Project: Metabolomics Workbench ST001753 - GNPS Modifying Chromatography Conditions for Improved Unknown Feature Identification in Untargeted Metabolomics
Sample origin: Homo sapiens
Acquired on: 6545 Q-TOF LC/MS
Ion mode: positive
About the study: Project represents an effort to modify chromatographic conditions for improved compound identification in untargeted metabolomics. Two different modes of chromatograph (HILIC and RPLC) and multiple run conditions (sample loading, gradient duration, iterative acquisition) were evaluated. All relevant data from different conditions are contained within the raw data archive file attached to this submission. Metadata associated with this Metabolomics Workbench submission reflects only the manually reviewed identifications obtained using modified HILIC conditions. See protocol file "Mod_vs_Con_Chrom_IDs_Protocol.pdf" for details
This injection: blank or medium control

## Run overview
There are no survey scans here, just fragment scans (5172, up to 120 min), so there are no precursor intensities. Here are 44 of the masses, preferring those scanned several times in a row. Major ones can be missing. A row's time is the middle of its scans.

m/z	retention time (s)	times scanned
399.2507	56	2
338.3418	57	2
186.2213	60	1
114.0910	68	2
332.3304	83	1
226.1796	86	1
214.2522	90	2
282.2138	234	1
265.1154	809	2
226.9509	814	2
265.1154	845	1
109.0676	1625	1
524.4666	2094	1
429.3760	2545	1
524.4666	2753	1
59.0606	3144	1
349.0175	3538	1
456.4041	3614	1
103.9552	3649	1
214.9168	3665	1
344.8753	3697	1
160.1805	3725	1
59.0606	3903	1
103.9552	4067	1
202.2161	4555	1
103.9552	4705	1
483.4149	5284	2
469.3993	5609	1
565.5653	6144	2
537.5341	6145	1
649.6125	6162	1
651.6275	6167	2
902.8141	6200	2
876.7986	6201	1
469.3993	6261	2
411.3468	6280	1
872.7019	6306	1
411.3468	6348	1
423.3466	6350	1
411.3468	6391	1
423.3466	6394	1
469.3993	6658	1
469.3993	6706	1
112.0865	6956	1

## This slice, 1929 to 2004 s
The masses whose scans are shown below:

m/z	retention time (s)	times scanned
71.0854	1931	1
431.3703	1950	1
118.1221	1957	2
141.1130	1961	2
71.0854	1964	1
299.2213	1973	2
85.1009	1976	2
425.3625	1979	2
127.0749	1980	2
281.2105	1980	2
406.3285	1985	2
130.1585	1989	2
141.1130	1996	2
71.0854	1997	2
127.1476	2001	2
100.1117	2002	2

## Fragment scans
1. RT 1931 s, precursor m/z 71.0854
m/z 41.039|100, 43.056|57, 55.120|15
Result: The ion is C5H11+. (p = 1.00).
Peak assignments: 41.039 C3H5+ loss of C2H6

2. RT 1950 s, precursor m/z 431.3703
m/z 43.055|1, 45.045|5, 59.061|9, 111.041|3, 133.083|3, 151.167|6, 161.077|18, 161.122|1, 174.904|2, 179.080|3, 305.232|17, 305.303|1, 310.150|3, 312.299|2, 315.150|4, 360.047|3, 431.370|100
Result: Low-mass fragments fit 59.061 C2H7N2+, 43.055 C3H7+.

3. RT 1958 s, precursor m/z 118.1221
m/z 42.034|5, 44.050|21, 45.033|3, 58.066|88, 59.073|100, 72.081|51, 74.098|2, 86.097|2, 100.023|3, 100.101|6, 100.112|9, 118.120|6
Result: Likely N,N-Diethylethanolamine, CCN(CC)CCO (C6H15NO, [M+H]+). (p = 0.79).
Peak assignments: 42.034 C2H4N+ | 44.050 C2H6N+ loss of C4H10O | 58.066 C3H8N+ loss of C3H8O | 72.081 C4H10N+ loss of C2H6O | 100.112 C6H14N+ loss of H2O
Possible structures for C6H15NO [M+H]+ (probability): 79% N,N-Diethylethanolamine, CCN(CC)CCO | 21% none of these

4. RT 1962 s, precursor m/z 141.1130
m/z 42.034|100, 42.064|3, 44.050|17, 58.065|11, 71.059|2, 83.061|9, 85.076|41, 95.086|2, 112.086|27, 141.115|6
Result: [M+H]+ of Methenamine (C6H12N4); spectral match. C1N2CN3CN1CN(C2)C3.
Peak assignments: 42.034 C2H4N+ loss of C4H9N3 | 44.050 C2H6N+ loss of C4H7N3 | 58.065 C3H8N+ loss of C3H5N3 | 71.059 C3H7N2+ loss of C3H6N2 | 83.061 C4H7N2+ loss of C2H6N2 | 85.076 C4H9N2+ loss of C2H4N2 | 112.086 C5H10N3+ loss of CH3N | 141.115 precursor

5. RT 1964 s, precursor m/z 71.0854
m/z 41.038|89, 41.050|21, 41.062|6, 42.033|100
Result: The ion is C5H11+.

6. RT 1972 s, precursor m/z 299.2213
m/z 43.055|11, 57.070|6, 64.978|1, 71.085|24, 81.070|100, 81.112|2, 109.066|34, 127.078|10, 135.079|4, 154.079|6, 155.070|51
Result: Ion C17H31O4+, likely [M+H]+ of C17H30O4; structure open. (p = 0.98).
Peak assignments: 43.055 C3H7+ | 57.070 C4H9+ | 71.085 C5H11+ | 81.070 C6H9+ | 109.066 C7H9O+ | 155.070 C8H11O3+
Possible structures for C17H30O4 [M+H]+ (probability): 7% 2-(7-methyloctoxycarbonyl)cyclohexane-1-carboxylic acid, CC(C)CCCCCCOC(=O)C1CCCCC1C(=O)O (in silico) | 5% Mono-isononyl-cyclohexane-1,2-dicarboxylate, CCCCC(C)CCCOC(=O)C1CCCCC1C(=O)O | 88% none of these

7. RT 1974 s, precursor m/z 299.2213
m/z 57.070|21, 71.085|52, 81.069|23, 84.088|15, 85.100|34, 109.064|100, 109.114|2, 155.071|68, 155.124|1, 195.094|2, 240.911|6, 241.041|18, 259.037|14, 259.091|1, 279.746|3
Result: Ion C17H31O4+, likely [M+H]+ of C17H30O4; structure open. (p = 0.95).
Peak assignments: 57.070 C4H9+ | 71.085 C5H11+ | 81.069 C6H9+ | 109.064 C7H9O+ | 155.071 C8H11O3+
Possible structures for C17H30O4 [M+H]+ (probability): 7% 2-(7-methyloctoxycarbonyl)cyclohexane-1-carboxylic acid, CC(C)CCCCCCOC(=O)C1CCCCC1C(=O)O (in silico) | 5% Mono-isononyl-cyclohexane-1,2-dicarboxylate, CCCCC(C)CCCOC(=O)C1CCCCC1C(=O)O | 88% none of these

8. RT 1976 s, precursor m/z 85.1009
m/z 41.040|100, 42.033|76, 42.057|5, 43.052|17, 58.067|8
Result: The ion is C6H13+. Another ion of the same compound would help confirm this. (p = 0.97).
Peak assignments: 41.040 C3H5+ loss of C3H8

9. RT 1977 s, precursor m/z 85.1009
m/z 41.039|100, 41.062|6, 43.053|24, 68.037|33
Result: The ion is C6H13+. Another ion of the same compound would help confirm this. (p = 0.96).
Peak assignments: 41.039 C3H5+ loss of C3H8

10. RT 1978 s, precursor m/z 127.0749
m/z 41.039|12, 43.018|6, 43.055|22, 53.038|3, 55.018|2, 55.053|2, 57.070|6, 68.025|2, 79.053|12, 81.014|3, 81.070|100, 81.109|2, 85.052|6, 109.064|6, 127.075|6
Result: The ion is C7H11O2+. (p = 1.00).
Peak assignments: 41.039 C3H5+ loss of C4H6O2 | 43.018 C2H3O+ loss of C5H8O | 43.055 C3H7+ loss of C4H4O2 | 57.070 C4H9+ loss of C3H2O2 | 79.053 C6H7+ loss of CH4O2 | 81.070 C6H9+ loss of CH2O2 | 109.064 C7H9O+ loss of H2O | 127.075 precursor

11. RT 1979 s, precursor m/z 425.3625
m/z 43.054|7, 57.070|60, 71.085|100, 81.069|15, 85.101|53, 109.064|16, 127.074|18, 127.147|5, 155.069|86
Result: [M+H]+ of DINCH (C26H48O4); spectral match. C(CCCCCC(C)C)OC(=O)C1CCCCC1C(=O)OCCCCCCC(C)C.
Peak assignments: 57.070 C4H9+ | 71.085 C5H11+ | 81.069 C6H9+ | 85.101 C6H13+ | 109.064 C7H9O+ | 127.074 C7H11O2+ | 127.147 C9H19+ | 155.069 C8H11O3+

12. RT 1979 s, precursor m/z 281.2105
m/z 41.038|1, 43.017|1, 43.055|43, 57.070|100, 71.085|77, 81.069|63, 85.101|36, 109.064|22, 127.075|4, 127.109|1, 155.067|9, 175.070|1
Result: The ion is C17H29O3+. (p = 0.99).
Peak assignments: 43.055 C3H7+ | 57.070 C4H9+ | 71.085 C5H11+ | 81.069 C6H9+ | 85.101 C6H13+ | 109.064 C7H9O+ | 127.075 C7H11O2+

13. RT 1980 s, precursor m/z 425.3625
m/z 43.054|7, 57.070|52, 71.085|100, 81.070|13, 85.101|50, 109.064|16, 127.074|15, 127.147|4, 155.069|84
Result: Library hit: DINCH; C26H48O4; [M+H]+; CC(C)CCCCCCOC(=O)C1CCCCC1C(=O)OCCCCCCC(C)C.
Peak assignments: 57.070 C4H9+ | 71.085 C5H11+ | 81.070 C6H9+ | 85.101 C6H13+ | 109.064 C7H9O+ | 155.069 C8H11O3+

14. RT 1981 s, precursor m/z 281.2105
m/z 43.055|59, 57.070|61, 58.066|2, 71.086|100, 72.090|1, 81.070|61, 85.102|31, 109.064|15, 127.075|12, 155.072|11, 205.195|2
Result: The ion is C17H29O3+. (p = 0.99).
Peak assignments: 43.055 C3H7+ | 57.070 C4H9+ | 71.086 C5H11+ | 81.070 C6H9+ | 85.102 C6H13+ | 109.064 C7H9O+ | 127.075 C7H11O2+

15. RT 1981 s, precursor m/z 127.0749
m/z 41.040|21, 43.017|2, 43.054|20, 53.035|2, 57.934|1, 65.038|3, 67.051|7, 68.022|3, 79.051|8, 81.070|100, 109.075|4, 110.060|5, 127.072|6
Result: Ion C7H11O2+, likely [M+H]+ of C7H10O2; structure open. (p = 0.90).
Peak assignments: 41.040 C3H5+ loss of C4H6O2 | 43.054 C3H7+ loss of C4H4O2 | 81.070 C6H9+ loss of CH2O2

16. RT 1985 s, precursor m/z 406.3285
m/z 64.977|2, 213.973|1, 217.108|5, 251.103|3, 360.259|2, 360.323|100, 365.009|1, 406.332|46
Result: Neutral losses: CH2O2 to 360.323. Ranked ion formulas (unconfirmed): C20H44N3O5+, score 0.25.

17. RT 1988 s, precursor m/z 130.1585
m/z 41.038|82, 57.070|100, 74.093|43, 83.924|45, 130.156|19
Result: The ion is C8H20N+. (p = 1.00).
Peak assignments: 41.038 C3H5+ | 57.070 C4H9+ loss of C4H11N

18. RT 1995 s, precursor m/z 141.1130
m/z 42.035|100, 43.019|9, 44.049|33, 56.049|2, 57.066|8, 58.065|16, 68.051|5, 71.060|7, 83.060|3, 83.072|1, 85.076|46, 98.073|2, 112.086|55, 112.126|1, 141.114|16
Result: Level 2: Methenamine | C6H12N4 | [M+H]+ | N12CN3CN(C1)CN(C3)C2.
Peak assignments: 42.035 C2H4N+ loss of C4H9N3 | 44.049 C2H6N+ loss of C4H7N3 | 58.065 C3H8N+ loss of C3H5N3 | 71.060 C3H7N2+ loss of C3H6N2 | 83.060 C4H7N2+ loss of C2H6N2 | 85.076 C4H9N2+ loss of C2H4N2 | 112.086 C5H10N3+ loss of CH3N | 141.114 precursor

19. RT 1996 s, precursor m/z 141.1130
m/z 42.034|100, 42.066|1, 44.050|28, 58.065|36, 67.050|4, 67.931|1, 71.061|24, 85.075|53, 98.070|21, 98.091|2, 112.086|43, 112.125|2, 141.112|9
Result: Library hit: Methenamine; C6H12N4; [M+H]+; C1N2CN3CN1CN(C2)C3.
Peak assignments: 42.034 C2H4N+ loss of C4H9N3 | 44.050 C2H6N+ loss of C4H7N3 | 58.065 C3H8N+ loss of C3H5N3 | 71.061 C3H7N2+ loss of C3H6N2 | 85.075 C4H9N2+ loss of C2H4N2 | 141.112 precursor

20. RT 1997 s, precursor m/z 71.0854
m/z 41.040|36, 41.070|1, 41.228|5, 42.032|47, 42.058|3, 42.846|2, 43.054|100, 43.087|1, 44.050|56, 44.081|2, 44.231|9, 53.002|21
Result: The ion is C5H11+. Some main peaks are unassigned, so the spectrum may be mixed.

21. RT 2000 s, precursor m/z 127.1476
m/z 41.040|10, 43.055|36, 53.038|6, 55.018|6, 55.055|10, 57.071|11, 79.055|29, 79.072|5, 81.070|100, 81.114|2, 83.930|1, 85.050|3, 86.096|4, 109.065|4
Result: Ion formula probably C9H19+. The call may need more than this one scan. Some main peaks are unassigned, so the spectrum may be mixed.

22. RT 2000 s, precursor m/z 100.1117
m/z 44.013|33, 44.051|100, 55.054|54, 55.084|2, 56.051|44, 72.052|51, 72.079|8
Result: Ion formula probably C6H14N+. This scan alone may not settle the call. Some main peaks are unassigned, so the spectrum may be mixed.

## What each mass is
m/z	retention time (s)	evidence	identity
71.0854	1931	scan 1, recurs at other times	C5H11+ (perhaps background, or a peak's tail)
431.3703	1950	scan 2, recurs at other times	unlabelled (perhaps background, or a peak's tail)
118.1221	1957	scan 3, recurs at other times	likely N,N-Diethylethanolamine, C6H15NO [M+H]+, usually a lab contaminant (perhaps background, or a peak's tail)
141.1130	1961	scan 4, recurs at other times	putatively Methenamine, C6H12N4 [M+H]+, usually a lab contaminant (perhaps background, or a peak's tail)
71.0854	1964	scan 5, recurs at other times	probably C5H11+ (perhaps background, or a peak's tail)
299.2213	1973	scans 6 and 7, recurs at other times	probably C17H30O4 [M+H]+ (perhaps background, or a peak's tail)
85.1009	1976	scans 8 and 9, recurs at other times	probably C6H13+ (perhaps background, or a peak's tail)
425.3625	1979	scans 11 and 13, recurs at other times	putatively DINCH, C26H48O4 [M+H]+, usually a lab contaminant (perhaps background, or a peak's tail)
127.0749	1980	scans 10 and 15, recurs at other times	probably C7H10O2 [M+H]+ (perhaps background, or a peak's tail)
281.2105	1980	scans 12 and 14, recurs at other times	C17H29O3+ (perhaps background, or a peak's tail)
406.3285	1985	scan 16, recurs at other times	unlabelled (perhaps background, or a peak's tail)
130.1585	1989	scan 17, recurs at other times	C8H20N+ (perhaps background, or a peak's tail)
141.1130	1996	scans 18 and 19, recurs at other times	putatively Methenamine, C6H12N4 [M+H]+, usually a lab contaminant (perhaps background, or a peak's tail)
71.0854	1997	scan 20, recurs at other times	probably C5H11+ (the spectrum may be mixed) (perhaps background, or a peak's tail)
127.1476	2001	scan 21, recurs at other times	tentatively C9H19+ (the spectrum may be mixed) (perhaps background, or a peak's tail)
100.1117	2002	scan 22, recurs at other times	tentatively C6H14N+ (the spectrum may be mixed) (perhaps background, or a peak's tail)